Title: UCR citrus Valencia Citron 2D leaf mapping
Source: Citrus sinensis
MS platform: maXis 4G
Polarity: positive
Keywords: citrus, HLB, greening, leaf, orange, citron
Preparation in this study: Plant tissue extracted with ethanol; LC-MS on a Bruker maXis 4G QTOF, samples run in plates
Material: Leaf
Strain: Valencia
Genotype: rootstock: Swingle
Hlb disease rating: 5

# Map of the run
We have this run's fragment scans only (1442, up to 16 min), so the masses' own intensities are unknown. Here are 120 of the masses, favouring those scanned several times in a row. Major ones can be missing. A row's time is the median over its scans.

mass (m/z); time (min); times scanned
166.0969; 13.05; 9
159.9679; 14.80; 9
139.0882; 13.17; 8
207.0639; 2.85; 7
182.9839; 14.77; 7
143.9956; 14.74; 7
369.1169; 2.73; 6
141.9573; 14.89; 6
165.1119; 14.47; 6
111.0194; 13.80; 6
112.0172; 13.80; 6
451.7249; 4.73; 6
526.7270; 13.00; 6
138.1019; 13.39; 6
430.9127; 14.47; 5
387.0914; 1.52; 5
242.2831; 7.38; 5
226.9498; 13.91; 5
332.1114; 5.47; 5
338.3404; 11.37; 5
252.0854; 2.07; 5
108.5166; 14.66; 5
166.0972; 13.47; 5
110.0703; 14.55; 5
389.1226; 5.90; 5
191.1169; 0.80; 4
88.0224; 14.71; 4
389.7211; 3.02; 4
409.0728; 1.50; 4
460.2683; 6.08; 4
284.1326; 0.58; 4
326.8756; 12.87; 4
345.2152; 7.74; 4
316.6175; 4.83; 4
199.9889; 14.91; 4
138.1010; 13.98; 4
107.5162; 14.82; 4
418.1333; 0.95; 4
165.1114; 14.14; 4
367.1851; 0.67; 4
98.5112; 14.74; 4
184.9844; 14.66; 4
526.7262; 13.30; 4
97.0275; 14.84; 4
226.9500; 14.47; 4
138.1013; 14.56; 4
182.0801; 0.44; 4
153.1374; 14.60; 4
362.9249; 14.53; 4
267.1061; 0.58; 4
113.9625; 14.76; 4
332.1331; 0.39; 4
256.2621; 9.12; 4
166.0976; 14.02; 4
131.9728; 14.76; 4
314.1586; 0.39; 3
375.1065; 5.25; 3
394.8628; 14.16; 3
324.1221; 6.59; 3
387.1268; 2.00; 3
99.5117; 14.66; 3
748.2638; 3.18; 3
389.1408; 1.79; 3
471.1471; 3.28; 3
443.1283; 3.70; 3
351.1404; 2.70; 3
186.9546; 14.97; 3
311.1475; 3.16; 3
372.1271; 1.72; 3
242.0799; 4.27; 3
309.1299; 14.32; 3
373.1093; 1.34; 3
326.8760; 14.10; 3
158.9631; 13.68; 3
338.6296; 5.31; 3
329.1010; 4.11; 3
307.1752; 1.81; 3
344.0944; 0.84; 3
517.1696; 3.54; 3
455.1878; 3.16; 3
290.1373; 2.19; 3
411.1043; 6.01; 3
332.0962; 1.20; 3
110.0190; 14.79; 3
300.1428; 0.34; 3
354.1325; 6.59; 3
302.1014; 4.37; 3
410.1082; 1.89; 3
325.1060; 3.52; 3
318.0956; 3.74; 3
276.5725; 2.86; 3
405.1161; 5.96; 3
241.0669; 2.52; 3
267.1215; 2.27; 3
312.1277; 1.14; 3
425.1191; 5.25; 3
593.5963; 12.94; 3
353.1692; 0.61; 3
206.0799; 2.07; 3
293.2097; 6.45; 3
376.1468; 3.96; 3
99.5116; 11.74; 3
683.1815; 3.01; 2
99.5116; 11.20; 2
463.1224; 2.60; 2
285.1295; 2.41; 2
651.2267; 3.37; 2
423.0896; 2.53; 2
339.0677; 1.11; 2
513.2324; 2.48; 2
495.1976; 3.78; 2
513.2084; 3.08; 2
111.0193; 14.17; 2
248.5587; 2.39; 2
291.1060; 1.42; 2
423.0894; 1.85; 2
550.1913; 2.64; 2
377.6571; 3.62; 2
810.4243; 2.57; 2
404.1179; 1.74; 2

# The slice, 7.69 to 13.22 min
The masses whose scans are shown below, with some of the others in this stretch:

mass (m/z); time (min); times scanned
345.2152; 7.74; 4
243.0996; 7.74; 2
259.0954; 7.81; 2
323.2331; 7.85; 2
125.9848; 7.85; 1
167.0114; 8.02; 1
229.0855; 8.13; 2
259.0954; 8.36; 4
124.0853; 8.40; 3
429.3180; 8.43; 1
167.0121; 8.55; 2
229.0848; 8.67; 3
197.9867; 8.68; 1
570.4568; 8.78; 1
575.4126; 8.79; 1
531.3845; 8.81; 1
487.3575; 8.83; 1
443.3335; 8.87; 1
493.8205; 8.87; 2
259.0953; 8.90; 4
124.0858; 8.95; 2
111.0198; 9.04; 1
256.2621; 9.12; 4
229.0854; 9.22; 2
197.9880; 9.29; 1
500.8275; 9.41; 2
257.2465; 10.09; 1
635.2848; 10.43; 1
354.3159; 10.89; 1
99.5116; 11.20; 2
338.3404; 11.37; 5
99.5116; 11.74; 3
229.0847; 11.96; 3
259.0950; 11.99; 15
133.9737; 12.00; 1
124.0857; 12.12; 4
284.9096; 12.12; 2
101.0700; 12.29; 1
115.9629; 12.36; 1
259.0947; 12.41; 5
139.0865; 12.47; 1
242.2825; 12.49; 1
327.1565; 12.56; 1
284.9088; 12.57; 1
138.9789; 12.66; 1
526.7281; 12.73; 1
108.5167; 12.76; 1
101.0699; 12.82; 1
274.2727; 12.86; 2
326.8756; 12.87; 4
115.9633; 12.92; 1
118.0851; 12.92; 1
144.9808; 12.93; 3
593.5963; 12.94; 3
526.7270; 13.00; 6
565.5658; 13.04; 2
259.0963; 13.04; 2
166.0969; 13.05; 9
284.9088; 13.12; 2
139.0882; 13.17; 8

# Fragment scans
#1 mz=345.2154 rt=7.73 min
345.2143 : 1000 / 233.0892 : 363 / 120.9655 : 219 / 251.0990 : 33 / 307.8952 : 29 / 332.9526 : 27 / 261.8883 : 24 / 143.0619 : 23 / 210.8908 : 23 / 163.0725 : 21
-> Likely Bis(2-ethylhexyl) phosphate, CCCCC(CC)COP(=O)(O)OCC(CC)CCCC (C16H35O4P, [M+Na]+). (p = 0.84). Likely class: Organic phosphoric acids and derivatives.
Annotated peaks: m/z 233.0892 C8H19NaO4P+; m/z 345.2143 C16H35NaO4P+ precursor
Ranked candidates for C16H35O4P [M+Na]+: Bis(2-ethylhexyl) phosphate, CCCCC(CC)COP(=O)(O)OCC(CC)CCCC 0.84; something else 0.16

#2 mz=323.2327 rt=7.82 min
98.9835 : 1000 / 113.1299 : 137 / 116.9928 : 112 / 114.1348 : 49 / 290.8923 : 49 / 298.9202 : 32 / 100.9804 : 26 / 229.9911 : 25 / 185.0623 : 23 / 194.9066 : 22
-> C16H36O4P+; most likely C16H35O4P as [M+H]+. No structure assigned. (p = 0.92). Likely class: Organic phosphoric acids and derivatives. A better scan would help confirm this.
Annotated peaks: m/z 98.9835 H4O4P+
Ranked candidates for C16H35O4P [M+H]+: Bis(2-ethylhexyl) phosphate, CCCCC(CC)COP(=O)(O)OCC(CC)CCCC 0.27; something else 0.73

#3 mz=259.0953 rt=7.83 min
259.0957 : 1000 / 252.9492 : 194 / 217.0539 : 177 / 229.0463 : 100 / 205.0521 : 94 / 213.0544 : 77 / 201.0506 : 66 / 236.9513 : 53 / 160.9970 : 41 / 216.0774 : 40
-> Composition C15H15O4+; not identified further. A better scan would help confirm this.

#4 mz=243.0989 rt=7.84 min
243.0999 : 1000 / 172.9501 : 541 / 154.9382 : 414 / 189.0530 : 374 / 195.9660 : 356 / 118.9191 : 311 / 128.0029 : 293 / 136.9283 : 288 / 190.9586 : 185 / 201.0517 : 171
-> Losses from the precursor: C3H6 to 201.0517.

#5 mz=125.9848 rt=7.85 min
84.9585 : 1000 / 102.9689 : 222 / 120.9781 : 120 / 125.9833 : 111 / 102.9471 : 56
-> Probably not a sample metabolite as such: calcium adduct ion, CaC3H4NO2+. (p = 0.89)

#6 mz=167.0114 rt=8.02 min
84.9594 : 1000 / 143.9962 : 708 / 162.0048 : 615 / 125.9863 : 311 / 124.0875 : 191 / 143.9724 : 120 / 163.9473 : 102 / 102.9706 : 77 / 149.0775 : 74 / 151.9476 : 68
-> Likely inorganic or metal-containing ion. (p = 0.80)

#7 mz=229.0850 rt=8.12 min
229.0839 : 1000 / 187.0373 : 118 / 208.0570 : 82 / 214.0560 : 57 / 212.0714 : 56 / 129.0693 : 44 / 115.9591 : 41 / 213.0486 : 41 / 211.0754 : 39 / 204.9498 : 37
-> Tentative composition C14H13O3+.

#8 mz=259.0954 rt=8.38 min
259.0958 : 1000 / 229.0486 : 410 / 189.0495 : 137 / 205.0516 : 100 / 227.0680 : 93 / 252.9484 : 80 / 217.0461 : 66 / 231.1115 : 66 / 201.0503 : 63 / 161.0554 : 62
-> Tentative composition C15H15O4+.

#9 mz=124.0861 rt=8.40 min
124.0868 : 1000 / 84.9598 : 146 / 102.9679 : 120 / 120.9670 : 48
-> Tentative composition C6H10N3+. A better scan would help confirm this.

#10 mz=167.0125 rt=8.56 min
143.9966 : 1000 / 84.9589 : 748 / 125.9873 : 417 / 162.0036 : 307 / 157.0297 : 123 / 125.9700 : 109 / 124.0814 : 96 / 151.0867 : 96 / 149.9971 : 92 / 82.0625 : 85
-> Probably not a sample metabolite as such: calcium adduct ion, CaC5H7N2O2+. A better scan would help confirm this. (p = 0.84)

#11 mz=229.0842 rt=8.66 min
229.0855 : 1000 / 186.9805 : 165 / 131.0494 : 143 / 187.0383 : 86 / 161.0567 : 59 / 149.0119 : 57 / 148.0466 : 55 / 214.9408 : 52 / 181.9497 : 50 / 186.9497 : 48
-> Composition C14H13O3+; not identified further. A better scan would help confirm this.

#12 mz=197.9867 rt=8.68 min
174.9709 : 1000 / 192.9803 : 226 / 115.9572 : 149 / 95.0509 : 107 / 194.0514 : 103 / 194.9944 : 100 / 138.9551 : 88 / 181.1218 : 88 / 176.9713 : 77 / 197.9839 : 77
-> Likely inorganic or metal-containing ion. A better scan would help confirm this. (p = 0.76)

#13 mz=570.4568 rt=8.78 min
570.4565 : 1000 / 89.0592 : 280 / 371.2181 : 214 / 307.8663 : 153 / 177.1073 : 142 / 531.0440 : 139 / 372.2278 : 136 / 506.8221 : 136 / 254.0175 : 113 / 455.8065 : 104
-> Tentative composition C29H64NO9+. The call may need more than this one scan.

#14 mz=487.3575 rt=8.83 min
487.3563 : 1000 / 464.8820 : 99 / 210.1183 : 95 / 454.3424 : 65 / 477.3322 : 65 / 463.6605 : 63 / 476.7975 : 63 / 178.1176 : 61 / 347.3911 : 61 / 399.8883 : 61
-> Tentative composition C25H52NaO7+. Another ion of the same compound would help confirm this.

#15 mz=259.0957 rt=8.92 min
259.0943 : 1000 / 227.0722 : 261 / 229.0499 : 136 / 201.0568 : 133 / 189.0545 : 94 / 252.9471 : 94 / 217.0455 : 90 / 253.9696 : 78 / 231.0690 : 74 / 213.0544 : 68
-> Tentative composition C15H15O4+.

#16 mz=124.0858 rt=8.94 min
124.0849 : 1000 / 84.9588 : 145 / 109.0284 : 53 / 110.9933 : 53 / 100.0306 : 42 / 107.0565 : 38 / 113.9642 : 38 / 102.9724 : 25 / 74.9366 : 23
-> Tentative composition C6H10N3+. A better scan would help confirm this.

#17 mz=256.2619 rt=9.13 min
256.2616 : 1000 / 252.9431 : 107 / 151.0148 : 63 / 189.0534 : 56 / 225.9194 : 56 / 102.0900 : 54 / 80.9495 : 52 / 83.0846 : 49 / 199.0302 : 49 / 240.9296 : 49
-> Composition C16H34NO+; not identified further. A better scan would help confirm this.

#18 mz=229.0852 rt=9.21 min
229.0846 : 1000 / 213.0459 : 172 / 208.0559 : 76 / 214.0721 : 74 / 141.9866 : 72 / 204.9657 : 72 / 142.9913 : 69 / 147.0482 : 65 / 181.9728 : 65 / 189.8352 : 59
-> Composition C14H13O3+; not identified further. A better scan would help confirm this.

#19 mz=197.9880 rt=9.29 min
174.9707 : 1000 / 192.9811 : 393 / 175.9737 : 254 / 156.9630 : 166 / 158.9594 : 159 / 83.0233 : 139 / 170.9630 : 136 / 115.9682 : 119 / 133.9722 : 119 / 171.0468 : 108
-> Likely inorganic or metal-containing ion. A better scan would help confirm this. (p = 0.78)

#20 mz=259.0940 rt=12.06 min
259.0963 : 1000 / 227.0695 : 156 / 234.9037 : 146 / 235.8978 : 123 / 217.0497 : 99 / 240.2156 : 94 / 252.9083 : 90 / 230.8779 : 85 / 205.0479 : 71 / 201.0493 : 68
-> Composition C15H15O4+; not identified further. A better scan would help confirm this.

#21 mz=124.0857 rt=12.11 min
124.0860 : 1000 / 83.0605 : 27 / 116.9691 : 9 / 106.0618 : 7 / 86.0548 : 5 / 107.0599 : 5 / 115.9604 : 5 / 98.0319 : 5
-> Composition C6H10N3+; not identified further. A better scan would help confirm this. (p = 0.93).
Annotated peaks: m/z 83.0605 C4H7N2+ (loss of C2H3N); m/z 107.0599 C6H7N2+ (loss of NH3); m/z 124.0860 C6H10N3+ precursor

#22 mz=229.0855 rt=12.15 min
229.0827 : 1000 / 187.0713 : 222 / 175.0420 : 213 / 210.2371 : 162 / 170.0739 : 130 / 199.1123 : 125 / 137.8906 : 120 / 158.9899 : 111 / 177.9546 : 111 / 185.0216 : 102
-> Composition C14H13O3+; not identified further. A better scan would help confirm this.

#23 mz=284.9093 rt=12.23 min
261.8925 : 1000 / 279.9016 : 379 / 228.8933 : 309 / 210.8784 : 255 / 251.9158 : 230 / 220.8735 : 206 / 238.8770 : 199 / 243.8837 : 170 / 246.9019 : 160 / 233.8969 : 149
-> Likely inorganic or metal-containing ion. A better scan would help confirm this. (p = 0.62)

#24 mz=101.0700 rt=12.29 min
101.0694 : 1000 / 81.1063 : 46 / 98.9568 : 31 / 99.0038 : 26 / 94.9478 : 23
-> Tentative composition C4H9N2O+. A better scan would help confirm this.

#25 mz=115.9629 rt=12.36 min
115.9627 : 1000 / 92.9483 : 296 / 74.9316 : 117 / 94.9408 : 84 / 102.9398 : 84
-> Likely inorganic or metal-containing ion. A better scan would help confirm this. (p = 0.78)

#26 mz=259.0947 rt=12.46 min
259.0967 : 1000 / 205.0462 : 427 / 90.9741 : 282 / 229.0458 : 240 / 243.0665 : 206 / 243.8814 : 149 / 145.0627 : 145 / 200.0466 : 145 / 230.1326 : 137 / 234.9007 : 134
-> Composition C15H15O4+; not identified further. A better scan would help confirm this.

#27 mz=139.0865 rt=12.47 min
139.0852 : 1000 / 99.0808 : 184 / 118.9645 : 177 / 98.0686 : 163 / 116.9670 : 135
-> Tentative composition C7H11N2O+.

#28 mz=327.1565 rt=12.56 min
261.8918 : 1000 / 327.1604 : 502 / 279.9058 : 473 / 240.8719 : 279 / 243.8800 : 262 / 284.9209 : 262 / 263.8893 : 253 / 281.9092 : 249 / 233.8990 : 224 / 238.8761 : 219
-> Tentative composition C20H23O4+. A better scan would help confirm this. Some main peaks are unassigned, so the spectrum may be mixed.

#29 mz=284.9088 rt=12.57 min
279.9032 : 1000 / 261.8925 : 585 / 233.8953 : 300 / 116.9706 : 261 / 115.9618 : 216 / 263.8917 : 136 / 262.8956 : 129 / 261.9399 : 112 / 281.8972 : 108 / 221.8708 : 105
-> Likely inorganic or metal-containing ion. A better scan would help confirm this. (p = 0.73)

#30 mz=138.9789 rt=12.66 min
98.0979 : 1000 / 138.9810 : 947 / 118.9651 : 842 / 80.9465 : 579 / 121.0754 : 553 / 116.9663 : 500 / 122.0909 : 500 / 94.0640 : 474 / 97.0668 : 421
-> Likely inorganic or metal-containing ion. A better scan would help confirm this. (p = 0.72)

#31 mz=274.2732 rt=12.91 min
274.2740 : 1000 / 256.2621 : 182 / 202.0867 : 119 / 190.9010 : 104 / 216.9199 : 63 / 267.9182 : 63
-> Tentative composition C16H36NO2+.

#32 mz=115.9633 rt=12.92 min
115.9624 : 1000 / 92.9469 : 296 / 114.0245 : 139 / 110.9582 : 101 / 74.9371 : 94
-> Likely inorganic or metal-containing ion. A better scan would help confirm this. (p = 0.78)

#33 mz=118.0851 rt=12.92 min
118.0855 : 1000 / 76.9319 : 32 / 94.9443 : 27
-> Tentative composition C5H12NO2+. A better scan would help confirm this.

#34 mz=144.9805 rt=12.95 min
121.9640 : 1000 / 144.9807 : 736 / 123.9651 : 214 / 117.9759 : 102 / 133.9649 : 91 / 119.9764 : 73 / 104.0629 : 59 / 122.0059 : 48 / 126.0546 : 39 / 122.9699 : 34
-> Likely inorganic or metal-containing ion. (p = 0.80)

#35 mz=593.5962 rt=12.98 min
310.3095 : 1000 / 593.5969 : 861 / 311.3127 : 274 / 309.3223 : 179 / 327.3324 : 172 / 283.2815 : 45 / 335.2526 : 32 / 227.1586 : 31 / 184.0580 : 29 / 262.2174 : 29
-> [M+H]+ of C38H76N2O2; a weak lead is CCCCCCCCCCCCCCCCCC(=O)NCCNC(=O)CCCCCCCCCCCCCCCCC or something close to it. A better scan would help confirm this. (p = 0.61).
Annotated peaks: m/z 309.3223 C20H41N2+; m/z 310.3095 C20H40NO+; m/z 327.3324 C20H43N2O+; m/z 593.5969 C38H77N2O2+ precursor

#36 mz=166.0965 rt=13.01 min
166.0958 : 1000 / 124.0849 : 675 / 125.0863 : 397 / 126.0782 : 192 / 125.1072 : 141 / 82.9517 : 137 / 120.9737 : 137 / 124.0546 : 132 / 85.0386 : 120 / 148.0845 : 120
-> Tentative composition C8H12N3O+. A better scan would help confirm this.

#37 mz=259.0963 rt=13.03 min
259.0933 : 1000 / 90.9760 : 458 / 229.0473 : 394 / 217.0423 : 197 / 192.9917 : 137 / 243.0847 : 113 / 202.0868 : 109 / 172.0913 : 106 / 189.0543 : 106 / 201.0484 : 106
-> Tentative composition C15H15O4+.

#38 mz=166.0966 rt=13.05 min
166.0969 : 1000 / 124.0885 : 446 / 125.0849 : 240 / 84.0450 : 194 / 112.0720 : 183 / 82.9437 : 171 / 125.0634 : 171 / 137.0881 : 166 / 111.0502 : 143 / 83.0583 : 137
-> Tentative composition C8H12N3O+. A better scan would help confirm this.

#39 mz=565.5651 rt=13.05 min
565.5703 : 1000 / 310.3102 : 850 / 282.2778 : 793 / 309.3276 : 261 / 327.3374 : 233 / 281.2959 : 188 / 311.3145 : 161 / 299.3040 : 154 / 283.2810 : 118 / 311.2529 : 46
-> Candidate ion formulas, none certain: C36H73N2O2+, score 0.41.

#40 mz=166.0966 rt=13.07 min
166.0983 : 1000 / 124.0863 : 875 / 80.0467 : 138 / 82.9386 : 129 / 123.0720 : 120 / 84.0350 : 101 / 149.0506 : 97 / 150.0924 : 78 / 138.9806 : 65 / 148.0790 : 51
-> Tentative composition C8H12N3O+. A better scan would help confirm this. (p = 0.66).
Annotated peaks: m/z 124.0863 C6H10N3+ (loss of C2H2O); m/z 166.0983 C8H12N3O+ precursor

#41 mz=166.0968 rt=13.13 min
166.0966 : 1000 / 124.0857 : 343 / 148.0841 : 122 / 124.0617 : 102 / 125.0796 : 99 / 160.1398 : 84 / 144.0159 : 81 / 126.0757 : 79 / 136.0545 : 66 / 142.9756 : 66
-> Composition C8H12N3O+; not identified further. A better scan would help confirm this.

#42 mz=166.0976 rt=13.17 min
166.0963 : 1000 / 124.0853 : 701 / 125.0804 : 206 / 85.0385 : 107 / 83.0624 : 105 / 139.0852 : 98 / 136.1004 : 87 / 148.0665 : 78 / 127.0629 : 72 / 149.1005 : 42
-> C8H12N3O+; most likely C8H11N3O as [M+H]+. No structure assigned. A better scan would help confirm this. (p = 0.82).
Annotated peaks: m/z 85.0385 C3H5N2O+ (loss of C5H7N); m/z 124.0853 C6H10N3+ (loss of C2H2O); m/z 139.0852 C7H11N2O+ (loss of HCN); m/z 166.0963 C8H12N3O+ precursor
Ranked candidates for C8H11N3O [M+H]+: N-(2,5-dimethylpyrimidin-4-yl)acetamide, CC(=O)Nc1nc(C)ncc1C (in silico) 0.07; CC(=O)Nc1cnc(C)nc1C (in silico) 0.03; CC(=O)Nc1nc(C)cnc1C (in silico) 0.03; something else 0.87

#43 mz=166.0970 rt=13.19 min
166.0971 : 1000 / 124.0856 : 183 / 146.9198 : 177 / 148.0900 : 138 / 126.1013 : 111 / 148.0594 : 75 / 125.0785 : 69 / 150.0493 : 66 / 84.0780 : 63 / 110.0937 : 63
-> Composition C8H12N3O+; not identified further. A better scan would help confirm this.

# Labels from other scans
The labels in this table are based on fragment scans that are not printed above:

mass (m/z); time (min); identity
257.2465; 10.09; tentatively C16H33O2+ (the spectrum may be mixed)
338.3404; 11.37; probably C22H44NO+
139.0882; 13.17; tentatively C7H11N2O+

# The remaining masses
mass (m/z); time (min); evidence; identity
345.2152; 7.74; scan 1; likely Bis(2-ethylhexyl) phosphate, C16H35O4P [M+Na]+, usually a lab contaminant
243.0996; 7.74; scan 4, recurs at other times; unknown (perhaps background, or a peak's tail)
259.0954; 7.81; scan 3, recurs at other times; probably C15H15O4+ (perhaps background, or a peak's tail)
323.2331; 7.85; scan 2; probably C16H35O4P [M+H]+
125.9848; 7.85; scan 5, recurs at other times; probably a calcium adduct ion (perhaps background, or a peak's tail)
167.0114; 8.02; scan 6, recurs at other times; probably an inorganic or metal-containing ion (perhaps background, or a peak's tail)
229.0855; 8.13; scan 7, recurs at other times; tentatively C14H13O3+ (perhaps background, or a peak's tail)
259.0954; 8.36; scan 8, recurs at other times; tentatively C15H15O4+ (perhaps background, or a peak's tail)
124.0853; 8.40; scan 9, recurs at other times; tentatively C6H10N3+ (perhaps background, or a peak's tail)
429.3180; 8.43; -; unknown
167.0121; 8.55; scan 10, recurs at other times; probably a calcium adduct ion (perhaps background, or a peak's tail)
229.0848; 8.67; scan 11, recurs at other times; probably C14H13O3+ (perhaps background, or a peak's tail)
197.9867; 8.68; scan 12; probably an inorganic or metal-containing ion
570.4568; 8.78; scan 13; tentatively C29H64NO9+
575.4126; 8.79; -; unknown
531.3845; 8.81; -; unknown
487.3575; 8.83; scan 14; tentatively C25H52NaO7+
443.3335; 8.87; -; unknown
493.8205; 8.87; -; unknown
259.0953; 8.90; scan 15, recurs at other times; tentatively C15H15O4+ (perhaps background, or a peak's tail)
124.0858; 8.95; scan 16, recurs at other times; tentatively C6H10N3+ (perhaps background, or a peak's tail)
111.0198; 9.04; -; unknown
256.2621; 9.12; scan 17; probably C16H34NO+
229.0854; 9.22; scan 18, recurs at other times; probably C14H13O3+ (perhaps background, or a peak's tail)
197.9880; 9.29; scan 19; probably an inorganic or metal-containing ion
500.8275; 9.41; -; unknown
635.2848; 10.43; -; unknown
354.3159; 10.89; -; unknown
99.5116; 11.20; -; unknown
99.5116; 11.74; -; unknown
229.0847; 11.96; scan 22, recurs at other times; probably C14H13O3+ (perhaps background, or a peak's tail)
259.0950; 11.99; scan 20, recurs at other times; probably C15H15O4+ (perhaps background, or a peak's tail)
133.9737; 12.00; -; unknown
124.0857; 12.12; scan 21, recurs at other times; probably C6H10N3+ (perhaps background, or a peak's tail)
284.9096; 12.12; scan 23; probably an inorganic or metal-containing ion
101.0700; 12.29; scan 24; tentatively C4H9N2O+
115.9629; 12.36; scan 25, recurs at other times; probably an inorganic or metal-containing ion (perhaps background, or a peak's tail)
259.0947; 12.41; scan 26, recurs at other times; probably C15H15O4+ (perhaps background, or a peak's tail)
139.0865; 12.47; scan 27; tentatively C7H11N2O+
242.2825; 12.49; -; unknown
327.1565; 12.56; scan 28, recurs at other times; tentatively C20H23O4+ (the spectrum may be mixed) (perhaps background, or a peak's tail)
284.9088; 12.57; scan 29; probably an inorganic or metal-containing ion
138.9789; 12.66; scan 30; probably an inorganic or metal-containing ion
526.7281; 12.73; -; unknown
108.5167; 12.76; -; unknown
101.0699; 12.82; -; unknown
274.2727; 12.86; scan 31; tentatively C16H36NO2+
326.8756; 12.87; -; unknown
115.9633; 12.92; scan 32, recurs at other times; probably an inorganic or metal-containing ion (perhaps background, or a peak's tail)
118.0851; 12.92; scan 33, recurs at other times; tentatively C5H12NO2+ (perhaps background, or a peak's tail)
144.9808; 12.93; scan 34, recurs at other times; probably an inorganic or metal-containing ion (perhaps background, or a peak's tail)
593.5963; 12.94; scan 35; tentatively CCCCCCCCCCCCCCCCCC(=O)NCCNC(=O)CCCCCCCCCCCCCCCCC or an isomer, C38H76N2O2 [M+H]+, usually a lab contaminant
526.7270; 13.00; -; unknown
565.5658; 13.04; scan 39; unknown
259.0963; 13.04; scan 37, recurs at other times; tentatively C15H15O4+ (perhaps background, or a peak's tail)
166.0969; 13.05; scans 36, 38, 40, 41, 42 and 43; probably C8H11N3O [M+H]+
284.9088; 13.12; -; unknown